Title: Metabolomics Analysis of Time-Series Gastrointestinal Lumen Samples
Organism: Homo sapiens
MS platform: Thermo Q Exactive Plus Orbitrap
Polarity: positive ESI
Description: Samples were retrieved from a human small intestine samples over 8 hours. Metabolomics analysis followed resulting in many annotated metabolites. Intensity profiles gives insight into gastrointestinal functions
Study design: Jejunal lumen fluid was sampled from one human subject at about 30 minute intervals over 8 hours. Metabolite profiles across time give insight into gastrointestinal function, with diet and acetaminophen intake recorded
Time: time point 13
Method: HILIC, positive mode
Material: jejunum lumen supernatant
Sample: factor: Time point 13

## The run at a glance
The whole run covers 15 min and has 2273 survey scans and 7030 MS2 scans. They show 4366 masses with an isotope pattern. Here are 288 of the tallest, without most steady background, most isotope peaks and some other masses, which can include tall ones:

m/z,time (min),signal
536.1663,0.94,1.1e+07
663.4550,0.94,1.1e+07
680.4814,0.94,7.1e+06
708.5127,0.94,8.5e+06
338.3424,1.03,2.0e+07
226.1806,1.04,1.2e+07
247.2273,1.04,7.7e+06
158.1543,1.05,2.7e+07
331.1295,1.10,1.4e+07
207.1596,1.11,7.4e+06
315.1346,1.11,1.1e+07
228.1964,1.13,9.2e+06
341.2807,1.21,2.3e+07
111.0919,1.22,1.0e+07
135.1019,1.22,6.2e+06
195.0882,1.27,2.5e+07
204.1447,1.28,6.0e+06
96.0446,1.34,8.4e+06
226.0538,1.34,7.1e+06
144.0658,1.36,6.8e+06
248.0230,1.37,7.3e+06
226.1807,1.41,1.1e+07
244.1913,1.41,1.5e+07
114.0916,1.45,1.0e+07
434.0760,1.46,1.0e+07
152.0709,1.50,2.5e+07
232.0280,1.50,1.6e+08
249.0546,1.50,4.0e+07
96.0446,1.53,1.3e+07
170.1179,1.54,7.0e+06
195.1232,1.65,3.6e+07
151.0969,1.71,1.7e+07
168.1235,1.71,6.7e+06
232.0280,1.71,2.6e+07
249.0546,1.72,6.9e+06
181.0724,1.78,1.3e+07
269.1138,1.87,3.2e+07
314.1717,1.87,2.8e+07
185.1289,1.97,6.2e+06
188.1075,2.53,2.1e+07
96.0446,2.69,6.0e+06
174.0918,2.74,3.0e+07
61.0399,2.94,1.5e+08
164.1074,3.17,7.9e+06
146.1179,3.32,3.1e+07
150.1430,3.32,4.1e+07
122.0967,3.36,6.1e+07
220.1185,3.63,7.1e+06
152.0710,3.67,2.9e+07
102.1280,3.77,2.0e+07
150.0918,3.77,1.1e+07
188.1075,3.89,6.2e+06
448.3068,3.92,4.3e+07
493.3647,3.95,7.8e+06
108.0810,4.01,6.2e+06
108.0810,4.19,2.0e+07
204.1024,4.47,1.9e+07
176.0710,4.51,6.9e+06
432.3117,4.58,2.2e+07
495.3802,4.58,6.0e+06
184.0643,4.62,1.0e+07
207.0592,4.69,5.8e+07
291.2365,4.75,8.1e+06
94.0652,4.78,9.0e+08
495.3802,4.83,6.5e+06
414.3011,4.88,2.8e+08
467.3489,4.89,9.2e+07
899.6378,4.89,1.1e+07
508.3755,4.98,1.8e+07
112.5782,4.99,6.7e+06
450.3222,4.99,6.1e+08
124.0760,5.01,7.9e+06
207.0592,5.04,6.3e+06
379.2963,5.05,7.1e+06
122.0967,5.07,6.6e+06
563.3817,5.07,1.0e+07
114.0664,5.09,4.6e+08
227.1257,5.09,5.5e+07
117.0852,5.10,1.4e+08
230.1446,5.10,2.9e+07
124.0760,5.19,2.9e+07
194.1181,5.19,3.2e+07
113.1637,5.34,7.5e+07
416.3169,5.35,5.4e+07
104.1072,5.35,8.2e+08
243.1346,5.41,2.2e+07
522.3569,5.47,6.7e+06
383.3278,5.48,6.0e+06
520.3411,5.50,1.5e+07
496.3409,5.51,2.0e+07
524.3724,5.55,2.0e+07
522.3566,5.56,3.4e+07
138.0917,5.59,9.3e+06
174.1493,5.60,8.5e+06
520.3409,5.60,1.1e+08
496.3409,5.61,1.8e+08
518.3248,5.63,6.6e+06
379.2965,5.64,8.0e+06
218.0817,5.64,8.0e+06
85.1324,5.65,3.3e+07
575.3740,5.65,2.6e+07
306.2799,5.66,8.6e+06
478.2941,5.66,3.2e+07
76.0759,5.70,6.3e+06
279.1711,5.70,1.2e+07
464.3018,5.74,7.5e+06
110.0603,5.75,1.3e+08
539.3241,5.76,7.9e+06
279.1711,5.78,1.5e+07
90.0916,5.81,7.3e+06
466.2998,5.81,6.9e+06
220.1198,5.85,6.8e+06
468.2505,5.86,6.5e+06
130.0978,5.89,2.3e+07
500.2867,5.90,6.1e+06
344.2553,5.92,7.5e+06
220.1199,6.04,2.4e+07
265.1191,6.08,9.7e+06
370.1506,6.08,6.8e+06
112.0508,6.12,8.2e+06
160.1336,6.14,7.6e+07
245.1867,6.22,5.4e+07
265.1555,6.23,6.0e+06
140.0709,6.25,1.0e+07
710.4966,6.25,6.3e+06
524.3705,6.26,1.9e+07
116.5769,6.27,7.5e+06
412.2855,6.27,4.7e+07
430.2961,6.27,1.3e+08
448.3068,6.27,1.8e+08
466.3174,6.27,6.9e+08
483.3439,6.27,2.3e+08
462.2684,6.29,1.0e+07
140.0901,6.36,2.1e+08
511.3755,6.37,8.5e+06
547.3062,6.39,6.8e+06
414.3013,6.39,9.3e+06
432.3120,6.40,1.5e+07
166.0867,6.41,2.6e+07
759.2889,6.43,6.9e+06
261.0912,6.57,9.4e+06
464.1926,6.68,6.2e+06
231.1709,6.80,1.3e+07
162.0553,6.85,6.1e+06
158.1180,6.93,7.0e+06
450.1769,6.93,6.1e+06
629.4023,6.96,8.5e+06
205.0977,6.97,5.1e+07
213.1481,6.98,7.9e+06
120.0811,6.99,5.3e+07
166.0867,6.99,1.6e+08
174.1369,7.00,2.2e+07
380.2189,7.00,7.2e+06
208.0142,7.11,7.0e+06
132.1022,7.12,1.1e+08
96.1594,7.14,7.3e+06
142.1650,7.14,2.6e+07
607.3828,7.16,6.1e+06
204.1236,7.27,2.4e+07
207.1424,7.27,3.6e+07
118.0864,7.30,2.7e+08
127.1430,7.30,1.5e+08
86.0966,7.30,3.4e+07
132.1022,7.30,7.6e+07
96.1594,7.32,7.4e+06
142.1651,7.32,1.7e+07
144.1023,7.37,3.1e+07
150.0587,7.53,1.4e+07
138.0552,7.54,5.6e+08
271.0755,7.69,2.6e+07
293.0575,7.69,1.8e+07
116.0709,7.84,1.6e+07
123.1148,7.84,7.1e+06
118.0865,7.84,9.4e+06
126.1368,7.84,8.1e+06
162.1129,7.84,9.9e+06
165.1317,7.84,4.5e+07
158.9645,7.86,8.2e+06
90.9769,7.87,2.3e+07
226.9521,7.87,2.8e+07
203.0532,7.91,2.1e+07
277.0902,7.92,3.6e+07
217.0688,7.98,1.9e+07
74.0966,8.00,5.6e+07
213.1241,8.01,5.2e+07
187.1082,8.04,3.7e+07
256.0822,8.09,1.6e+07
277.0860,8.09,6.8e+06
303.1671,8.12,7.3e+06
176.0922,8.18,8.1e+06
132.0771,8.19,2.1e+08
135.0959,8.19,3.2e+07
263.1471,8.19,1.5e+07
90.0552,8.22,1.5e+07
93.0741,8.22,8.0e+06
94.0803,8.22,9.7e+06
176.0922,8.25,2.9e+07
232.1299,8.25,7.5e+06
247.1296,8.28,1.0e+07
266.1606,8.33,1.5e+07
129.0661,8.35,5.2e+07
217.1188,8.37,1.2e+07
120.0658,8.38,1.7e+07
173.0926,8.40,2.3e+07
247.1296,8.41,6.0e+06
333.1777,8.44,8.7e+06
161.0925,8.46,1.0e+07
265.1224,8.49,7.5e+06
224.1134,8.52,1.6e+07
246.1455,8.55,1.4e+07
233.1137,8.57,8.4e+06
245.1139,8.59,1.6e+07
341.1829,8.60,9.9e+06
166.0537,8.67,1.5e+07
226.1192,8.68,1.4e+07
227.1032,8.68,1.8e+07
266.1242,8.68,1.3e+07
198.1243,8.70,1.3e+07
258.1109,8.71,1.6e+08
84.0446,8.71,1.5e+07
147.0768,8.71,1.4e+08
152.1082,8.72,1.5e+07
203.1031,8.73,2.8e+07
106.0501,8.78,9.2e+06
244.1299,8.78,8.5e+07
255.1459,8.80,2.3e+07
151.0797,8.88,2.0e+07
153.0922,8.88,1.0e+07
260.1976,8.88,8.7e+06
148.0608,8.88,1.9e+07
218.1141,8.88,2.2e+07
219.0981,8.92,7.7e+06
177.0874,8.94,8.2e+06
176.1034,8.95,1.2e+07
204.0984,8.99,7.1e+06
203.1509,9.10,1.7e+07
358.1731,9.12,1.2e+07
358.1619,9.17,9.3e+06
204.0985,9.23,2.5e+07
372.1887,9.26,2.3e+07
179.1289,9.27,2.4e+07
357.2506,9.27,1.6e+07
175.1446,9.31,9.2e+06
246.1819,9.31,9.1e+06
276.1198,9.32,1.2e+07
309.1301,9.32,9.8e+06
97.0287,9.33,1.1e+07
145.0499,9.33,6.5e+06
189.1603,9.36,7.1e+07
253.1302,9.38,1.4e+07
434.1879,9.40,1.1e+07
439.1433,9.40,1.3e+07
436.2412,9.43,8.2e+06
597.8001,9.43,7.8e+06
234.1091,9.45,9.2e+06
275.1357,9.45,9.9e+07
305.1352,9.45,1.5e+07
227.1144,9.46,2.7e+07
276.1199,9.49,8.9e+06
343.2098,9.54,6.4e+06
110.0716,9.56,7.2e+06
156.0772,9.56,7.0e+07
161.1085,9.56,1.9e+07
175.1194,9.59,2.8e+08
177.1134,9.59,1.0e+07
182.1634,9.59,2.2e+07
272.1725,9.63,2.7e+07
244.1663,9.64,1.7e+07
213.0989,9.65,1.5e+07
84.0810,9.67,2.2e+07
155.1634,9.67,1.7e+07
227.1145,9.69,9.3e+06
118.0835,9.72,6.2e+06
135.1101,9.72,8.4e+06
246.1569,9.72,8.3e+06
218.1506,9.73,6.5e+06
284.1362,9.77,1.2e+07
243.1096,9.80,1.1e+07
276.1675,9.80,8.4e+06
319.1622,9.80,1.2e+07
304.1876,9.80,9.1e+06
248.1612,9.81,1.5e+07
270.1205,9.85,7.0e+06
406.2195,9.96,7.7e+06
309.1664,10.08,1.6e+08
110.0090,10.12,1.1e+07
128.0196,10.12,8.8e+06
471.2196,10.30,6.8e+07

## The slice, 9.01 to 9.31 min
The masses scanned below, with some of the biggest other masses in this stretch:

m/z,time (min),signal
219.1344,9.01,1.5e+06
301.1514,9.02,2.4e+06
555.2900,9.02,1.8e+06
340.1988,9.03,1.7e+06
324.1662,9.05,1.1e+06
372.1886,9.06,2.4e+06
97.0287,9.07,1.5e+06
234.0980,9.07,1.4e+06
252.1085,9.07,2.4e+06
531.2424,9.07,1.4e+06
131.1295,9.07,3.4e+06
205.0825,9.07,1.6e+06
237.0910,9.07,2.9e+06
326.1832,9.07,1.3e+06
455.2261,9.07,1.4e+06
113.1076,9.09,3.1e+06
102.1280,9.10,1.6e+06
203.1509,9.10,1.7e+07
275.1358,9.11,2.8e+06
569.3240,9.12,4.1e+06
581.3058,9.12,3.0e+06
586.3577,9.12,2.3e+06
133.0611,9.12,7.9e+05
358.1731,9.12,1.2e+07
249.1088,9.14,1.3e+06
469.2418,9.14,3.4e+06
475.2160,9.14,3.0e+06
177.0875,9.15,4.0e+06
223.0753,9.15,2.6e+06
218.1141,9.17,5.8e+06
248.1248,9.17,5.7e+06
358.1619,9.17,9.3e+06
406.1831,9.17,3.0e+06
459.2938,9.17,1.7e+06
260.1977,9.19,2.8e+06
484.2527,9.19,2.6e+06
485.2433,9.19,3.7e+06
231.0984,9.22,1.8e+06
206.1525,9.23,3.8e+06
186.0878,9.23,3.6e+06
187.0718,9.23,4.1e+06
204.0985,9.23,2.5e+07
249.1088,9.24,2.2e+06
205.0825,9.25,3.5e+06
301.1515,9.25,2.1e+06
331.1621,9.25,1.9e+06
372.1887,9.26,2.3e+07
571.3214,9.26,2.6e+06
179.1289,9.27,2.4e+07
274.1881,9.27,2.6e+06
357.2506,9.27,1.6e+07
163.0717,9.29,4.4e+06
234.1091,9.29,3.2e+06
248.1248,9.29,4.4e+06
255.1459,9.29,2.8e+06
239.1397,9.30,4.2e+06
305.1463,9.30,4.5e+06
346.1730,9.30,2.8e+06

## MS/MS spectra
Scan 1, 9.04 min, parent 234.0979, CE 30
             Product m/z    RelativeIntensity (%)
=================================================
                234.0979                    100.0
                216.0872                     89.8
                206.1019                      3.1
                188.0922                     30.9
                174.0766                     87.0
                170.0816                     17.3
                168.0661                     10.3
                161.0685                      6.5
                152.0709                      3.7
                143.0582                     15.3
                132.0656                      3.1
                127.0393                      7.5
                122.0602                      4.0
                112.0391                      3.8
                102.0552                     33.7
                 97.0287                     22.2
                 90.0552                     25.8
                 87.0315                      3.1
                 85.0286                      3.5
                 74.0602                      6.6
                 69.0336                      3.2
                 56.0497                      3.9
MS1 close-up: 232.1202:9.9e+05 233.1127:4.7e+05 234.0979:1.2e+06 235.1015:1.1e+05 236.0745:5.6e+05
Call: The ion is C9H16NO6+. Confidence 1.00. Class: Carboxylic acids and derivatives.
Annotated peaks:
- 56.0497 C3H6N+ (loss of C6H10O6)
- 74.0602 C3H8NO+ (loss of C6H8O5)
- 90.0552 C3H8NO2+ (loss of C6H8O4)
- 97.0287 C5H5O2+ (loss of C4H11NO4)
- 102.0552 C4H8NO2+ (loss of C5H8O4)
- 112.0391 C5H6NO2+ (loss of C4H10O4)
- 122.0602 C7H8NO+
- 127.0393 C6H7O3+ (loss of C3H9NO3)
- 152.0709 C8H10NO2+
- 168.0661 C8H10NO3+
- 170.0816 C8H12NO3+ (loss of CH2O2 + H2O)
- 174.0766 C7H12NO4+ (loss of C2H4O2)
- 188.0922 C8H14NO4+ (loss of CH2O2)
- 216.0872 C9H14NO5+ (loss of H2O)
- 234.0979 C9H16NO6+ precursor

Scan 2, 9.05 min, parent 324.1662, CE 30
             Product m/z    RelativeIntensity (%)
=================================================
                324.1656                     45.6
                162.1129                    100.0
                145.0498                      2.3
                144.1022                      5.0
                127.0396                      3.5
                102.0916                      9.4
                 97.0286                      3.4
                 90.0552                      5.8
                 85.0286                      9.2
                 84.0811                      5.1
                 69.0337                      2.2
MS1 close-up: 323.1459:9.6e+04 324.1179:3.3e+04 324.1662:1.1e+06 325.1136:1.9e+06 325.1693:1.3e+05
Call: The ion is C13H26NO8+. Confidence 0.99.
Annotated peaks:
- 84.0811 C5H10N+
- 85.0286 C4H5O2+
- 90.0552 C3H8NO2+
- 102.0916 C5H12NO+
- 144.1022 C7H14NO2+ (loss of C6H12O6)
- 162.1129 C7H16NO3+ (loss of C6H10O5)
- 324.1656 C13H26NO8+ precursor

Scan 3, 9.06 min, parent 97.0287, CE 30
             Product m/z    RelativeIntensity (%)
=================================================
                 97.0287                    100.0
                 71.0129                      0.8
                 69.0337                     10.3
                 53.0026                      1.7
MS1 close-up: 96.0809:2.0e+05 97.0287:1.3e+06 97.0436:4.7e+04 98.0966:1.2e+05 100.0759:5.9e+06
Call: Elutes with scan 1, which has this ion among its fragments, so it may be a piece formed before the scan. Without that clue: Likely formula C5H4O2 ([M+H]+, ion C5H5O2+). Confidence 0.86.
Annotated peaks:
- 53.0026 C3HO+ (loss of C2H4O)
- 69.0337 C4H5O+ (loss of CO)
- 71.0129 C3H3O2+ (loss of C2H2)
- 97.0287 C5H5O2+ precursor
Possible structures for C5H4O2 [M+H]+ (probability):
- 4-Pyrone, O=c1ccocc1 (0.14)
- 2,5-dioxabicyclo[4.1.0]hepta-1(6),3-diene, C1=COC2=C(C2)O1 (0.05)
- something else (0.81)

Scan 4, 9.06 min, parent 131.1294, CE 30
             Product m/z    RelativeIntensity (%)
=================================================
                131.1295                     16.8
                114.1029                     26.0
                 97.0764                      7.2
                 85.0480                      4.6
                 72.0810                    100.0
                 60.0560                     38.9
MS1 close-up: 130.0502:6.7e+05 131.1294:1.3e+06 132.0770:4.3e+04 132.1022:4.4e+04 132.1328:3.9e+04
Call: Best structure, with high confidence: Agmatine, N=C(N)NCCCCN (C5H14N4, [M+H]+). Confidence 0.95. Class: Organonitrogen compounds.
Annotated peaks:
- 72.0810 C4H10N+ (*CCCCN)
- 114.1029 C5H12N3+ (loss of NH3)
- 131.1295 C5H15N4+ precursor
Possible structures for C5H14N4 [M+H]+ (probability):
- Agmatine, N=C(N)NCCCCN (0.95)
- something else (0.05)

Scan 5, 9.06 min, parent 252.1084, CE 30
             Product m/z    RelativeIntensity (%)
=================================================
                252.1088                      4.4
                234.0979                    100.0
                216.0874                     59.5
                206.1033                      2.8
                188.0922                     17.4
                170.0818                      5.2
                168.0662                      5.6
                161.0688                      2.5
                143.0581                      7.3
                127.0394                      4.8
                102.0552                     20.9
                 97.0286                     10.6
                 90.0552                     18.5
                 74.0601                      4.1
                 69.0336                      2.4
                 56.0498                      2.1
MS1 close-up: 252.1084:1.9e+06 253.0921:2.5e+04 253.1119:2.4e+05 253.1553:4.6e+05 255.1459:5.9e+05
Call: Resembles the [M+H]+ spectrum of a known compound (O=CC(NCC(O)CO)C(O)C(O)C(O)CO, m/z 254.1234); the precursor differs by -H2. Formula C9H17NO7, [M+H]+. The formula is firmer than the structure.
Annotated peaks:
- 74.0601 C3H8NO+ (loss of C6H10O6)
- 90.0552 C3H8NO2+ (loss of C6H10O5)
- 97.0286 C5H5O2+
- 102.0552 C4H8NO2+ (loss of C5H10O5)
- 127.0394 C6H7O3+
- 168.0662 C8H10NO3+
- 170.0818 C8H12NO3+
- 188.0922 C8H14NO4+ (loss of CH2O2 + H2O)
- 216.0874 C9H14NO5+ (loss of 2 H2O)
- 234.0979 C9H16NO6+ (loss of H2O)
- 252.1088 C9H18NO7+ precursor

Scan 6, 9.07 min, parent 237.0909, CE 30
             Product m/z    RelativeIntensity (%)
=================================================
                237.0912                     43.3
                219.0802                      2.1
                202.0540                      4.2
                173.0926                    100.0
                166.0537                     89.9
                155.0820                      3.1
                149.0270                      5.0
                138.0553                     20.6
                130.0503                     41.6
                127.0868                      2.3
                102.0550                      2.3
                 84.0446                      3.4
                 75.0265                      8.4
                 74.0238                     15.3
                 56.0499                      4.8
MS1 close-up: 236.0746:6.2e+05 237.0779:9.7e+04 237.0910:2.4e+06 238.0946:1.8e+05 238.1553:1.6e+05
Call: Likely formula C8H16N2O4S ([M+H]+, ion C8H17N2O4S+). Confidence 0.97. Class: Carboxylic acids and derivatives.
Annotated peaks:
- 56.0499 C3H6N+ (loss of C5H11NO4S)
- 74.0238 C2H4NO2+ (loss of C6H13NO2S)
- 75.0265 C3H7S+ (loss of C5H10N2O4)
- 130.0503 C5H8NO3+ (loss of C3H9NOS)
- 138.0553 C7H8NO2+
- 149.0270 C5H9O3S+ (loss of C3H8N2O)
- 166.0537 C5H12NO3S+ (loss of C3H5NO)
- 173.0926 C7H13N2O3+ (loss of CH4OS)
- 202.0540 C8H12NO3S+ (loss of H2O + NH3)
- 237.0912 C8H17N2O4S+ precursor
Possible structures for C8H16N2O4S [M+H]+ (probability):
- 2-(2-aminopropanoylamino)-4-methylsulfinylbutanoic acid, CC(N)C(=O)NC(CCS(C)=O)C(=O)O (0.28)
- something else (0.72)

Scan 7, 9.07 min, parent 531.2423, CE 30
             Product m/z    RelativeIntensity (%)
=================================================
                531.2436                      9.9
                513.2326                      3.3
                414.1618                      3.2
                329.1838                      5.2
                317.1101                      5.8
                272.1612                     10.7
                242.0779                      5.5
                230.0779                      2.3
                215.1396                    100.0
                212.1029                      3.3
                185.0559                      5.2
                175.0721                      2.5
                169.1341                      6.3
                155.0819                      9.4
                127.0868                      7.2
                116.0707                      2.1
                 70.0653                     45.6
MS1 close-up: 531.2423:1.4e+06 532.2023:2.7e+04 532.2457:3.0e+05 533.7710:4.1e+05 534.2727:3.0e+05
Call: Likely formula C21H34N6O10 ([M+H]+, ion C21H35N6O10+). Confidence 0.90. Class: Polypeptides.
Annotated peaks:
- 70.0653 C4H8N+
- 127.0868 C6H11N2O+
- 155.0819 C7H11N2O2+
- 169.1341 C9H17N2O+
- 185.0559 C7H9N2O4+
- 215.1396 C10H19N2O3+
- 242.0779 C9H12N3O5+
- 272.1612 C12H22N3O4+
- 317.1101 C11H17N4O7+
- 531.2436 C21H35N6O10+ precursor
Possible structures for C21H34N6O10 [M+H]+ (probability):
- CC(C)C(NC(=O)C1CCCN1C(=O)CNC(=O)CNC(=O)C(CC(=O)O)NC(=O)C(N)CO)C(=O)O (in silico) (0.13)
- something else (0.87)

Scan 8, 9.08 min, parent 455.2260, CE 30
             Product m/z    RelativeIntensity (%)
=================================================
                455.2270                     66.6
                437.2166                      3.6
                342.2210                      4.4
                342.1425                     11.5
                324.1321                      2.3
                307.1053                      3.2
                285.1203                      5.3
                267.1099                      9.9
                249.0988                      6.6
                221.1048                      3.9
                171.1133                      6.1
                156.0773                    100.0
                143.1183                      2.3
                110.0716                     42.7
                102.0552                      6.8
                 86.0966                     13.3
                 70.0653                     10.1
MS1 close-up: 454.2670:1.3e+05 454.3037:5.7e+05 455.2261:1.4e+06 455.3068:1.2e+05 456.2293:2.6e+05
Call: Likely formula C19H30N6O7 ([M+H]+, ion C19H31N6O7+). Confidence 0.99. Class: Polypeptides.
Annotated peaks:
- 70.0653 C4H8N+
- 86.0966 C5H12N+
- 102.0552 C4H8NO2+
- 110.0716 C5H8N3+
- 156.0773 C6H10N3O2+
- 171.1133 C8H15N2O2+
- 249.0988 C11H13N4O3+
- 267.1099 C11H15N4O4+ (loss of C8H16N2O3)
- 285.1203 C11H17N4O5+ (loss of C8H14N2O2)
- 342.1425 C13H20N5O6+ (loss of C6H11NO)
- 455.2270 C19H31N6O7+ precursor

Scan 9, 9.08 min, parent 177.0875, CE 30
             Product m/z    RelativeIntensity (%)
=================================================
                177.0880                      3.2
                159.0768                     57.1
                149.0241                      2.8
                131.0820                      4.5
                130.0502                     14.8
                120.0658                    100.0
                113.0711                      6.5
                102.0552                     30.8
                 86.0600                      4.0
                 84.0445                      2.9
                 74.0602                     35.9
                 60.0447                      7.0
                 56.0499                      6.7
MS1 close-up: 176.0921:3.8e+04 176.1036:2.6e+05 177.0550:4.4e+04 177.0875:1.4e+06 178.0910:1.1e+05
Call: Likely Glycyl-dl-threonine, CC(O)C(NC(=O)CN)C(=O)O or a close isomer (C6H12N2O4, [M+H]+). Confidence 0.75. Class: Carboxylic acids and derivatives.
Annotated peaks:
- 56.0499 C3H6N+ (loss of C3H7NO4)
- 60.0447 C2H6NO+ (loss of C4H7NO3)
- 74.0602 C3H8NO+ (loss of C3H5NO3)
- 102.0552 C4H8NO2+ (loss of C2H5NO2)
- 113.0711 C5H9N2O+ (loss of CH2O2 + H2O)
- 120.0658 C4H10NO3+ (loss of C2H3NO)
- 130.0502 C5H8NO3+ (loss of CH5NO)
- 131.0820 C5H11N2O2+ (loss of CH2O2)
- 159.0768 C6H11N2O3+ (loss of H2O)
- 177.0880 C6H13N2O4+ precursor

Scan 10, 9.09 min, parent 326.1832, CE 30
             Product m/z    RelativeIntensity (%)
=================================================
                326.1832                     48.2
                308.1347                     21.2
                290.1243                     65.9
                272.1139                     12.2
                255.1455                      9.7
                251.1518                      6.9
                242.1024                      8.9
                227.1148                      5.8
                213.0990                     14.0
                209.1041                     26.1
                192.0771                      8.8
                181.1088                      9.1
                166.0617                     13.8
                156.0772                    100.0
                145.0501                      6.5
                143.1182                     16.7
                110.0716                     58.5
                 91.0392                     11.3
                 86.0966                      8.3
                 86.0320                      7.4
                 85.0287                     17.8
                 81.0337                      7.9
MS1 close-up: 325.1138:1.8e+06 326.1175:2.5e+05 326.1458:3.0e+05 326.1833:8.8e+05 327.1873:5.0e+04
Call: [M+H]+ of C14H23N5O4; a weak lead is CCC(C)C(NC(=O)CN)C(=O)NC(Cc1cnc[nH]1)C(=O)O or something close to it. Confidence 0.51. Class: Polypeptides. A better scan would help confirm this.
Annotated peaks:
- 81.0337 C5H5O+
- 85.0287 C4H5O2+
- 86.0966 C5H12N+
- 91.0392 C3H7O3+
- 110.0716 C5H8N3+
- 143.1182 C7H15N2O+ (loss of C7H9N3O3)
- 145.0501 C6H9O4+ (loss of C8H15N5)
- 156.0772 C6H10N3O2+ (loss of C8H14N2O2)
- 166.0617 C7H8N3O2+ (loss of C7H16N2O2)
- 181.1088 C8H13N4O+ (loss of C6H11NO3)
- 192.0771 C9H10N3O2+ (loss of C5H14N2O2)
- 209.1041 C9H13N4O2+ (loss of C5H11NO2)
- 213.0990 C8H13N4O3+ (loss of C6H11NO)
- 227.1148 C9H15N4O3+ (loss of C5H9NO)
- 255.1455 C11H19N4O3+ (loss of C3H5NO)
- 326.1832 C14H24N5O4+ precursor
Possible structures for C14H23N5O4 [M+H]+ (probability):
- CCC(C)C(NC(=O)CN)C(=O)NC(Cc1cnc[nH]1)C(=O)O (0.31)
- CC(C)CC(NC(=O)CN)C(=O)NC(Cc1cnc[nH]1)C(=O)O (0.04)
- something else (0.65)

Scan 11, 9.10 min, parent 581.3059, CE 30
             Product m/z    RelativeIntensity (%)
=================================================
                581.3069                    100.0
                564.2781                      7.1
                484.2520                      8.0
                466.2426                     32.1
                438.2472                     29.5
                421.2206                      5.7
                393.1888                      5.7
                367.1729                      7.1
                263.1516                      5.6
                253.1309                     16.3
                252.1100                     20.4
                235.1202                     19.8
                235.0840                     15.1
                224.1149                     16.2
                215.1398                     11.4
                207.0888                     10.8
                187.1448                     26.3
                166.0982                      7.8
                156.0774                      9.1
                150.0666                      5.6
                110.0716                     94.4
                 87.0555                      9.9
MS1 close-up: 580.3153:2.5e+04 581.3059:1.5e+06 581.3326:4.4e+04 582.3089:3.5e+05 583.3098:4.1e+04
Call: Likely formula C25H40N8O8 ([M+H]+, ion C25H41N8O8+). Confidence 1.00. Class: Polypeptides.
Annotated peaks:
- 87.0555 C3H7N2O+
- 110.0716 C5H8N3+
- 150.0666 C7H8N3O+
- 156.0774 C6H10N3O2+
- 166.0982 C8H12N3O+
- 187.1448 C9H19N2O2+
- 207.0888 C9H11N4O2+
- 215.1398 C10H19N2O3+
- 224.1149 C9H14N5O2+
- 235.0840 C10H11N4O3+
- 235.1202 C11H15N4O2+
- 252.1100 C10H14N5O3+
- 253.1309 C11H17N4O3+
- 263.1516 C13H19N4O2+
- 367.1729 C15H23N6O5+
- 393.1888 C17H25N6O5+ (loss of C8H16N2O3)
- 421.2206 C19H29N6O5+ (loss of C6H12N2O3)
- 438.2472 C19H32N7O5+ (loss of C6H9NO3)
- 466.2426 C20H32N7O6+ (loss of C5H9NO2)
- 484.2520 C20H34N7O7+ (loss of C5H7NO)
- 564.2781 C25H38N7O8+ (loss of NH3)
- 581.3069 C25H41N8O8+ precursor
Possible structures for C25H40N8O8 [M+H]+ (probability):
- CC(C)CC(NC(=O)C(N)C(C)O)C(=O)NC(CC(N)=O)C(=O)NC(Cc1cnc[nH]1)C(=O)N1CCCC1C(=O)O (in silico) (0.06)
- CCC(C)C(NC(=O)C(N)C(C)O)C(=O)NC(CC(N)=O)C(=O)NC(Cc1cnc[nH]1)C(=O)N1CCCC1C(=O)O (in silico) (0.04)
- something else (0.90)

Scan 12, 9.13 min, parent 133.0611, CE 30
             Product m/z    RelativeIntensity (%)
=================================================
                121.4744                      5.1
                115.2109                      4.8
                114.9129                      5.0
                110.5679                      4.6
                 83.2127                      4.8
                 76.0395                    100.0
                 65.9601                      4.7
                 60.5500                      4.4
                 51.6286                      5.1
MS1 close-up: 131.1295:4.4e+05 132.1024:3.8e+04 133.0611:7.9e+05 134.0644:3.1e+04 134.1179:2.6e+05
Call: The ion is C4H9N2O3+. Confidence 0.99.
Annotated peaks:
- 76.0395 C2H6NO2+ (loss of C2H3NO)

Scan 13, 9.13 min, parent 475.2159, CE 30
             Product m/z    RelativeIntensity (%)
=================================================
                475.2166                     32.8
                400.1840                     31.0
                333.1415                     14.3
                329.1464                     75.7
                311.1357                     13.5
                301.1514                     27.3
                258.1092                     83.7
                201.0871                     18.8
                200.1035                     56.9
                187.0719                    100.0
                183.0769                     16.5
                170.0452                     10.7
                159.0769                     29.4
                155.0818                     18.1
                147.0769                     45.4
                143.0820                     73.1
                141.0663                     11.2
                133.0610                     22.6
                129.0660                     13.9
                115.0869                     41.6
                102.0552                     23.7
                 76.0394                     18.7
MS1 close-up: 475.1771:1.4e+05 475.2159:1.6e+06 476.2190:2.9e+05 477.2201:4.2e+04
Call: Likely formula C18H30N6O9 ([M+H]+, ion C18H31N6O9+). Confidence 0.98. Class: Polypeptides.
Annotated peaks:
- 76.0394 C2H6NO2+
- 102.0552 C4H8NO2+
- 115.0869 C5H11N2O+
- 129.0660 C5H9N2O2+
- 133.0610 C4H9N2O3+
- 141.0663 C6H9N2O2+
- 143.0820 C6H11N2O2+
- 147.0769 C5H11N2O3+
- 155.0818 C7H11N2O2+
- 159.0769 C6H11N2O3+
- 170.0452 C7H8NO4+
- 183.0769 C8H11N2O3+
- 187.0719 C7H11N2O4+
- 200.1035 C8H14N3O3+
- 201.0871 C8H13N2O4+
- 258.1092 C10H16N3O5+
- 301.1514 C12H21N4O5+ (loss of C6H10N2O4)
- 311.1357 C13H19N4O5+ (loss of C5H12N2O4)
- 329.1464 C13H21N4O6+ (loss of C5H10N2O3)
- 333.1415 C12H21N4O7+ (loss of C6H10N2O2)
- 400.1840 C16H26N5O7+ (loss of C2H5NO2)
- 475.2166 C18H31N6O9+ precursor

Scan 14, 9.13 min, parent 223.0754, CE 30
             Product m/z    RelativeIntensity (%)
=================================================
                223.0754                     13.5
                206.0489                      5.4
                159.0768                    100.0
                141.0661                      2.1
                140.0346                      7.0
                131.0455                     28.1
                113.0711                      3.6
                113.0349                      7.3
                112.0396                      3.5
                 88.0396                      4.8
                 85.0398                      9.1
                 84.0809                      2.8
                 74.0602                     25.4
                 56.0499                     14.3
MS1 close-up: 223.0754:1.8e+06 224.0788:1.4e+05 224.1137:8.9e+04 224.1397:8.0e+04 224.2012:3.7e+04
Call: Likely formula C7H14N2O4S ([M+H]+, ion C7H15N2O4S+). Confidence 1.00. Class: Carboxylic acids and derivatives.
Annotated peaks:
- 56.0499 C3H6N+ (loss of C4H9NO4S)
- 74.0602 C3H8NO+ (loss of C4H7NO3S)
- 85.0398 C3H5N2O+ (loss of C4H10O3S)
- 88.0396 C3H6NO2+ (loss of C4H9NO2S)
- 113.0349 C4H5N2O2+
- 131.0455 C4H7N2O3+ (loss of C3H8OS)
- 140.0346 C6H6NO3+
- 159.0768 C6H11N2O3+ (loss of CH4OS)
- 206.0489 C7H12NO4S+ (loss of NH3)
- 223.0754 C7H15N2O4S+ precursor
Possible structures for C7H14N2O4S [M+H]+ (probability):
- 2-[[(2S)-2-amino-4-methylsulfinylbutanoyl]amino]acetic acid, CS(=O)CCC(N)C(=O)NCC(=O)O (in silico) (0.17)
- something else (0.83)

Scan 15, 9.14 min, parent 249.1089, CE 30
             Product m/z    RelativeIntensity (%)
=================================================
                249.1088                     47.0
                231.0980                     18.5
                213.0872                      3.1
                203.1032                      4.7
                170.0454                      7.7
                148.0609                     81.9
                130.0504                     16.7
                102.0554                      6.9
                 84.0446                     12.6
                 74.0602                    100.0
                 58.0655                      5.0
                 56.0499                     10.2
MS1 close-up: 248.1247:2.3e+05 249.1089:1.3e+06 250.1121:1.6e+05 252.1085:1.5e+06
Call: [M+H]+ of C9H16N2O6; a weak lead is Thr-Glu, CC(O)C(N)C(=O)NC(CCC(=O)O)C(=O)O or something close to it. Confidence 0.53. Class: Carboxylic acids and derivatives.
Annotated peaks:
- 56.0499 C3H6N+ (loss of C6H11NO6)
- 58.0655 C3H8N+ (loss of C6H9NO6)
- 74.0602 C3H8NO+ (loss of C6H9NO5)
- 84.0446 C4H6NO+ (loss of C5H11NO5)
- 102.0554 C4H8NO2+ (loss of C5H9NO4)
- 130.0504 C5H8NO3+ (loss of C4H9NO3)
- 148.0609 C5H10NO4+ (loss of C4H7NO2)
- 170.0454 C7H8NO4+
- 203.1032 C8H15N2O4+ (loss of CH2O2)
- 231.0980 C9H15N2O5+ (loss of H2O)
- 249.1088 C9H17N2O6+ precursor

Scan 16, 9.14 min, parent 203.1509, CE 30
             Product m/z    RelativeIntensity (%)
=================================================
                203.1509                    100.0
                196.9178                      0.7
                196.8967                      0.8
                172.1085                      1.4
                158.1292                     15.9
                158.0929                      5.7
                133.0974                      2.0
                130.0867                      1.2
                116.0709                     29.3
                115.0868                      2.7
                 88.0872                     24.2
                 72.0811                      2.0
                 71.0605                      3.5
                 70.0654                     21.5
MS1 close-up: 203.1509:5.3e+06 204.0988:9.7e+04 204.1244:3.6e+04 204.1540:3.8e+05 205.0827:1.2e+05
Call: [M+H]+ of C8H18N4O2; best candidate, uncertain: Symmetric dimethylarginine, CN=C(NC)NCCCC(N)C(=O)O. Confidence 0.53. Class: Carboxylic acids and derivatives.
Annotated peaks:
- 70.0654 C4H8N+ (loss of C4H11N3O2)
- 71.0605 C3H7N2+ (loss of C5H12N2O2)
- 72.0811 C4H10N+ (loss of C4H9N3O2)
- 88.0872 C3H10N3+ (loss of C5H9NO2)
- 115.0868 C5H11N2O+ (loss of C3H8N2O)
- 116.0709 C5H10NO2+ (loss of C3H9N3)
- 130.0867 C6H12NO2+ (loss of C2H7N3)
- 133.0974 C5H13N2O2+ (loss of C3H6N2)
- 158.0929 C6H12N3O2+ (loss of C2H7N)
- 158.1292 C7H16N3O+ (loss of CH3NO)
- 172.1085 C7H14N3O2+ (loss of CH5N)
- 203.1509 C8H19N4O2+ precursor
Possible structures for C8H18N4O2 [M+H]+ (probability):
- Symmetric dimethylarginine, CN=C(NC)NCCCC(N)C(=O)O (0.53)
- N,N-dimethylarginine, [H]N=C(NCCCC(N)C(=O)O)N(C)C (0.12)
- something else (0.35)

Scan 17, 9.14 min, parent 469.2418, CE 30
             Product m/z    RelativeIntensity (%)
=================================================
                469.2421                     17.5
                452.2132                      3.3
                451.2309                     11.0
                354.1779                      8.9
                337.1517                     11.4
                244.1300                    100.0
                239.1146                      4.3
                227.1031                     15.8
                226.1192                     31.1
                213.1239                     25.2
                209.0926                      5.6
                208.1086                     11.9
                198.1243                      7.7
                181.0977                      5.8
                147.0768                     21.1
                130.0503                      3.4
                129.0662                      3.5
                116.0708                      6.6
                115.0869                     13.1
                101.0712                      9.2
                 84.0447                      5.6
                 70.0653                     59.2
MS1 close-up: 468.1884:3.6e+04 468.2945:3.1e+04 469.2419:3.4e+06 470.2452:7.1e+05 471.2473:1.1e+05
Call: Likely formula C20H32N6O7 ([M+H]+, ion C20H33N6O7+). Confidence 0.97.
Annotated peaks:
- 70.0653 C4H8N+
- 84.0447 C4H6NO+
- 101.0712 C4H9N2O+
- 115.0869 C5H11N2O+
- 116.0708 C5H10NO2+
- 147.0768 C5H11N2O3+
- 181.0977 C9H13N2O2+
- 198.1243 C9H16N3O2+
- 208.1086 C10H14N3O2+
- 209.0926 C10H13N2O3+
- 213.1239 C10H17N2O3+
- 226.1192 C10H16N3O3+
- 227.1031 C10H15N2O4+
- 239.1146 C10H15N4O3+
- 244.1300 C10H18N3O4+
- 337.1517 C15H21N4O5+ (loss of C5H12N2O2)
- 354.1779 C15H24N5O5+ (loss of C5H9NO2)
- 451.2309 C20H31N6O6+ (loss of H2O)
- 469.2421 C20H33N6O7+ precursor
Possible structures for C20H32N6O7 [M+H]+ (probability):
- NC(=O)CCC(N)C(=O)N1CCCC1C(=O)N1CCCC1C(=O)NC(CCC(N)=O)C(=O)O (in silico) (0.22)
- something else (0.78)

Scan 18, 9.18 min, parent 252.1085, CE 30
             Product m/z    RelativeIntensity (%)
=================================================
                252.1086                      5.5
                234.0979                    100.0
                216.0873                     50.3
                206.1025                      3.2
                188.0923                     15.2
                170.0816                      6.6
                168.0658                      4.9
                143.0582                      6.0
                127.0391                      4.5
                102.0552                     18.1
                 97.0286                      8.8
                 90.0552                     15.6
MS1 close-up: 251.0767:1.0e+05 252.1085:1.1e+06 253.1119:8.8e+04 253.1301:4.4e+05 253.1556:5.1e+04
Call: The ion is C9H18NO7+. Confidence 1.00.
Annotated peaks:
- 90.0552 C3H8NO2+ (loss of C6H10O5)
- 97.0286 C5H5O2+
- 102.0552 C4H8NO2+ (loss of C5H10O5)
- 127.0391 C6H7O3+
- 168.0658 C8H10NO3+
- 170.0816 C8H12NO3+
- 188.0923 C8H14NO4+ (loss of CH2O2 + H2O)
- 216.0873 C9H14NO5+ (loss of 2 H2O)
- 234.0979 C9H16NO6+ (loss of H2O)
- 252.1086 C9H18NO7+ precursor

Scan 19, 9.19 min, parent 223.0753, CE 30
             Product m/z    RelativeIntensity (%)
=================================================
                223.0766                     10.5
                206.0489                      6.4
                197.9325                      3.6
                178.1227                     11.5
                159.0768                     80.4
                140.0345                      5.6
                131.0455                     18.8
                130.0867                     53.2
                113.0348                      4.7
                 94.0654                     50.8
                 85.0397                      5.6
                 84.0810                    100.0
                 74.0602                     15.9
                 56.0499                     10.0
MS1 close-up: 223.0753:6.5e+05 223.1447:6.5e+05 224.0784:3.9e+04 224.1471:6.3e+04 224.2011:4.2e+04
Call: Likely formula C7H14N2O4S ([M+H]+, ion C7H15N2O4S+). Confidence 0.76. Class: Carboxylic acids and derivatives. The spectrum may be mixed.
Annotated peaks:
- 56.0499 C3H6N+ (loss of C4H9NO4S)
- 74.0602 C3H8NO+ (loss of C4H7NO3S)
- 84.0810 C5H10N+ (loss of C2H5NO4S)
- 85.0397 C3H5N2O+ (loss of C4H10O3S)
- 94.0654 C6H8N+
- 113.0348 C4H5N2O2+
- 130.0867 C6H12NO2+ (loss of CH3NO2S)
- 131.0455 C4H7N2O3+ (loss of C3H8OS)
- 140.0345 C6H6NO3+
- 159.0768 C6H11N2O3+ (loss of CH4OS)
- 206.0489 C7H12NO4S+ (loss of NH3)
- 223.0766 C7H15N2O4S+ precursor
Possible structures for C7H14N2O4S [M+H]+ (probability):
- 2-[[(2S)-2-amino-4-methylsulfinylbutanoyl]amino]acetic acid, CS(=O)CCC(N)C(=O)NCC(=O)O (in silico) (0.11)
- something else (0.89)

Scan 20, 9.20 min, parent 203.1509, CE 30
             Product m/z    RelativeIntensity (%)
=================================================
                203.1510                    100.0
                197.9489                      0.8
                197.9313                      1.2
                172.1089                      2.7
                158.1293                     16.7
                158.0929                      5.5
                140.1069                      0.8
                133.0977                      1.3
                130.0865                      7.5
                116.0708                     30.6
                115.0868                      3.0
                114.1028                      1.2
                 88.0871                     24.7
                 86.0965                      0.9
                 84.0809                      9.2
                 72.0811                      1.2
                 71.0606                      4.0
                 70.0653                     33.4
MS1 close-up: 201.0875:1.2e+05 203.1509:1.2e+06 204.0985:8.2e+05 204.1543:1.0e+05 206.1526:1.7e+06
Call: [M+H]+ of C8H18N4O2; best candidate, uncertain: Symmetric dimethylarginine, CN=C(NC)NCCCC(N)C(=O)O. Confidence 0.52. Class: Carboxylic acids and derivatives.
Annotated peaks:
- 70.0653 C4H8N+ (loss of C4H11N3O2)
- 71.0606 C3H7N2+ (loss of C5H12N2O2)
- 84.0809 C5H10N+ (loss of C3H9N3O2)
- 88.0871 C3H10N3+ (loss of C5H9NO2)
- 115.0868 C5H11N2O+ (loss of C3H8N2O)
- 116.0708 C5H10NO2+ (loss of C3H9N3)
- 130.0865 C6H12NO2+ (loss of C2H7N3)
- 158.0929 C6H12N3O2+ (loss of C2H7N)
- 158.1293 C7H16N3O+ (loss of CH3NO)
- 172.1089 C7H14N3O2+ (loss of CH5N)
- 203.1510 C8H19N4O2+ precursor
Possible structures for C8H18N4O2 [M+H]+ (probability):
- Symmetric dimethylarginine, CN=C(NC)NCCCC(N)C(=O)O (0.52)
- N,N-dimethylarginine, [H]N=C(NCCCC(N)C(=O)O)N(C)C (0.12)
- something else (0.36)

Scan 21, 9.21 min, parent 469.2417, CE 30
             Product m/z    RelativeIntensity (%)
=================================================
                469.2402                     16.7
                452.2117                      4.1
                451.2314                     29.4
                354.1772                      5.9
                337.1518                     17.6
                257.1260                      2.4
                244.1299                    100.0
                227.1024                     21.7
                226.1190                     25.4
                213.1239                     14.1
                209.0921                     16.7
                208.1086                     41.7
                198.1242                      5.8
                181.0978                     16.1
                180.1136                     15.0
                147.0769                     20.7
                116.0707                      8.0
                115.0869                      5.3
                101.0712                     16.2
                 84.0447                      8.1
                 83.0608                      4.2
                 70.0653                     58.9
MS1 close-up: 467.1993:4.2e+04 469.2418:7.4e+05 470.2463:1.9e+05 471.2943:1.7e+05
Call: Likely formula C20H32N6O7 ([M+H]+, ion C20H33N6O7+). Confidence 0.98. Class: Polypeptides.
Annotated peaks:
- 70.0653 C4H8N+
- 83.0608 C4H7N2+
- 84.0447 C4H6NO+
- 101.0712 C4H9N2O+
- 115.0869 C5H11N2O+
- 116.0707 C5H10NO2+
- 147.0769 C5H11N2O3+
- 180.1136 C9H14N3O+
- 181.0978 C9H13N2O2+
- 198.1242 C9H16N3O2+
- 208.1086 C10H14N3O2+
- 209.0921 C10H13N2O3+
- 213.1239 C10H17N2O3+
- 226.1190 C10H16N3O3+
- 227.1024 C10H15N2O4+
- 244.1299 C10H18N3O4+
- 337.1518 C15H21N4O5+ (loss of C5H12N2O2)
- 354.1772 C15H24N5O5+ (loss of C5H9NO2)
- 451.2314 C20H31N6O6+ (loss of H2O)
- 469.2402 C20H33N6O7+ precursor
Possible structures for C20H32N6O7 [M+H]+ (probability):
- NC(=O)CCC(N)C(=O)N1CCCC1C(=O)N1CCCC1C(=O)NC(CCC(N)=O)C(=O)O (in silico) (0.22)
- something else (0.78)

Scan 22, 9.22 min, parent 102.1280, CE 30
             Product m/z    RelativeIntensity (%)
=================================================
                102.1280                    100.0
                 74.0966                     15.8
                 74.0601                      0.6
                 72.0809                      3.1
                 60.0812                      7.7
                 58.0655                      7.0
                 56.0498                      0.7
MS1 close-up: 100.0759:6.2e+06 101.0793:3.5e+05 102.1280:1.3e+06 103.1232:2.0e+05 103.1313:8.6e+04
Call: The ion is C6H16N+. Confidence 1.00.
Annotated peaks:
- 58.0655 C3H8N+ (loss of C3H8)
- 60.0812 C3H10N+ (loss of C3H6)
- 72.0809 C4H10N+ (loss of C2H6)
- 74.0966 C4H12N+ (loss of C2H4)
- 102.1280 C6H16N+ precursor

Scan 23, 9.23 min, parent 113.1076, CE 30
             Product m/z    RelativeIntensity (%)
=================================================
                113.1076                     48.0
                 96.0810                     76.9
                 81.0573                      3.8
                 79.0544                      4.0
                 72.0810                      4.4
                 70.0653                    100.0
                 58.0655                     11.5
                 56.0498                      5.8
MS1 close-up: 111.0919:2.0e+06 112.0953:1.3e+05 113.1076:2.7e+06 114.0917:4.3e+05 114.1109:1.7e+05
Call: Likely formula C6H12N2 ([M+H]+, ion C6H13N2+). Confidence 0.96.
Annotated peaks:
- 56.0498 C3H6N+ (loss of C3H7N)
- 58.0655 C3H8N+ (loss of C3H5N)
- 70.0653 C4H8N+ (loss of C2H5N)
- 72.0810 C4H10N+ (loss of C2H3N)
- 96.0810 C6H10N+ (loss of NH3)
- 113.1076 C6H13N2+ precursor

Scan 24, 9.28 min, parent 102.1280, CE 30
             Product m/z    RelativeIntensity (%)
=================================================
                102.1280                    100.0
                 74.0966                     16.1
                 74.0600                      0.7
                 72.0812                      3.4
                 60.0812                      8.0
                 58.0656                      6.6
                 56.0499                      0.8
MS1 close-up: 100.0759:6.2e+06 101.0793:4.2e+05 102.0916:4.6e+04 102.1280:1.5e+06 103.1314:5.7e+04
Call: The ion is C6H16N+. Confidence 1.00.
Annotated peaks:
- 58.0656 C3H8N+ (loss of C3H8)
- 60.0812 C3H10N+ (loss of C3H6)
- 72.0812 C4H10N+ (loss of C2H6)
- 74.0966 C4H12N+ (loss of C2H4)
- 102.1280 C6H16N+ precursor

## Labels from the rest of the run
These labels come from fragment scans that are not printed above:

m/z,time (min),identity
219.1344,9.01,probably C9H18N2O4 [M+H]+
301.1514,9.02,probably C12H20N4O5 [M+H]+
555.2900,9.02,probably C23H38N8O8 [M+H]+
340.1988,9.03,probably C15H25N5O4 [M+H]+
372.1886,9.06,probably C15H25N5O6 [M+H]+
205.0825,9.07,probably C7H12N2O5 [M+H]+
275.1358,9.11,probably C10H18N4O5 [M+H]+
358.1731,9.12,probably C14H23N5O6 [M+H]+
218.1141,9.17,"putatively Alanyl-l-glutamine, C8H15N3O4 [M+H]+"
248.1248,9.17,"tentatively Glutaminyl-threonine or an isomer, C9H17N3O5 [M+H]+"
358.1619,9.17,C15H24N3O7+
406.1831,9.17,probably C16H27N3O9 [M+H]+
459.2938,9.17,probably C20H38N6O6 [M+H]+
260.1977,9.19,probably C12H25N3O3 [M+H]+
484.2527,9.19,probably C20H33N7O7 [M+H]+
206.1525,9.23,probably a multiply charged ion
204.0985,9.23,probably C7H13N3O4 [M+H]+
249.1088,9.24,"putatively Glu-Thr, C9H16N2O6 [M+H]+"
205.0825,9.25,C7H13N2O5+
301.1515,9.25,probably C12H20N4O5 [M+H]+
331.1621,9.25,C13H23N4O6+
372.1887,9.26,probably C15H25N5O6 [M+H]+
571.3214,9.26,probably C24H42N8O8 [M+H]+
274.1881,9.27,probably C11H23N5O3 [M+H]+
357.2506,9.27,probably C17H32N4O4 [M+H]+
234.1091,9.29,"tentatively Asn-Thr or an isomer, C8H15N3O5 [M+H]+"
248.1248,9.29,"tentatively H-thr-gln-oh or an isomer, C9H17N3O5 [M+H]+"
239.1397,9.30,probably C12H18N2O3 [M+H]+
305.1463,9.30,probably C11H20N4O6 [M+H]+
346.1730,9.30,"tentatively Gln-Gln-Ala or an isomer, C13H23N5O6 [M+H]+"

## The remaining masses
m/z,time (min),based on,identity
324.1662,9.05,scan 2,C13H26NO8+
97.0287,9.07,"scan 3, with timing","C5H5O2+, probably an in-source fragment of the molecule that gives 252.1085 (C9H17NO7)"
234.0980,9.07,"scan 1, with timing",probably [M+H-H2O]+ of the molecule that gives 252.1085 (C9H17NO7)
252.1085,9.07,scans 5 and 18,probably C9H17NO7 [M+H]+
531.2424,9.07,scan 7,probably C21H34N6O10 [M+H]+
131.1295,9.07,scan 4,"Agmatine, C5H14N4 [M+H]+"
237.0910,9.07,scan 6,probably C8H16N2O4S [M+H]+
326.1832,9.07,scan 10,"tentatively CCC(C)C(NC(=O)CN)C(=O)NC(Cc1cnc[nH]1)C(=O)O or an isomer, C14H23N5O4 [M+H]+"
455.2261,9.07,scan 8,probably C19H30N6O7 [M+H]+
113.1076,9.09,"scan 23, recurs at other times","probably C6H12N2 [M+H]+ (perhaps background, or a peak's tail)"
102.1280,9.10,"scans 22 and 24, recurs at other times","C6H16N+ (perhaps background, or a peak's tail)"
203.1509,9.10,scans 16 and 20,"tentatively Symmetric dimethylarginine, C8H18N4O2 [M+H]+"
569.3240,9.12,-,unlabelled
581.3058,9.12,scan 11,probably C25H40N8O8 [M+H]+
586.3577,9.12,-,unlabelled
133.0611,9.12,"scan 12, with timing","C4H9N2O3+, probably an in-source fragment of the molecule that gives 475.2160 (C18H30N6O9)"
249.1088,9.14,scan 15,"tentatively Thr-Glu or an isomer, C9H16N2O6 [M+H]+"
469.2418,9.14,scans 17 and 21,probably C20H32N6O7 [M+H]+
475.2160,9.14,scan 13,probably C18H30N6O9 [M+H]+
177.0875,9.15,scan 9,"likely Glycyl-dl-threonine or an isomer, C6H12N2O4 [M+H]+"
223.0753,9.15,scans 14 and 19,probably C7H14N2O4S [M+H]+
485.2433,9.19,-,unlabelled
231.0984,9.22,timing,probably [M+H-H2O]+ of the molecule that gives 249.1088 (putatively Glu-Thr)
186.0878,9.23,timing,probably [M+H-H2O]+ of the molecule that gives 204.0985 (C7H13N3O4)
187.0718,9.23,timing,probably [M+H-NH3]+ of the molecule that gives 204.0985 (C7H13N3O4)
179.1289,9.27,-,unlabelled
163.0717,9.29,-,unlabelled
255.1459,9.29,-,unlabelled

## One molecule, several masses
- At 9.07 min, 3 masses probably come from one molecule, C9H17NO7: 252.1085 [M+H]+, 234.0980 [M+H-H2O]+ and 97.0287 fragment.
- At 9.14 min, 2 masses probably come from one molecule, C18H30N6O9: 475.2160 [M+H]+ and 133.0611 fragment.
- At 9.23 min, 3 masses probably come from one molecule, C7H13N3O4: 204.0985 [M+H]+, 186.0878 [M+H-H2O]+ and 187.0718 [M+H-NH3]+.
- At 9.24 min, 2 masses probably come from one molecule, putatively Glu-Thr (C9H16N2O6): 249.1088 [M+H]+ and 231.0984 [M+H-H2O]+.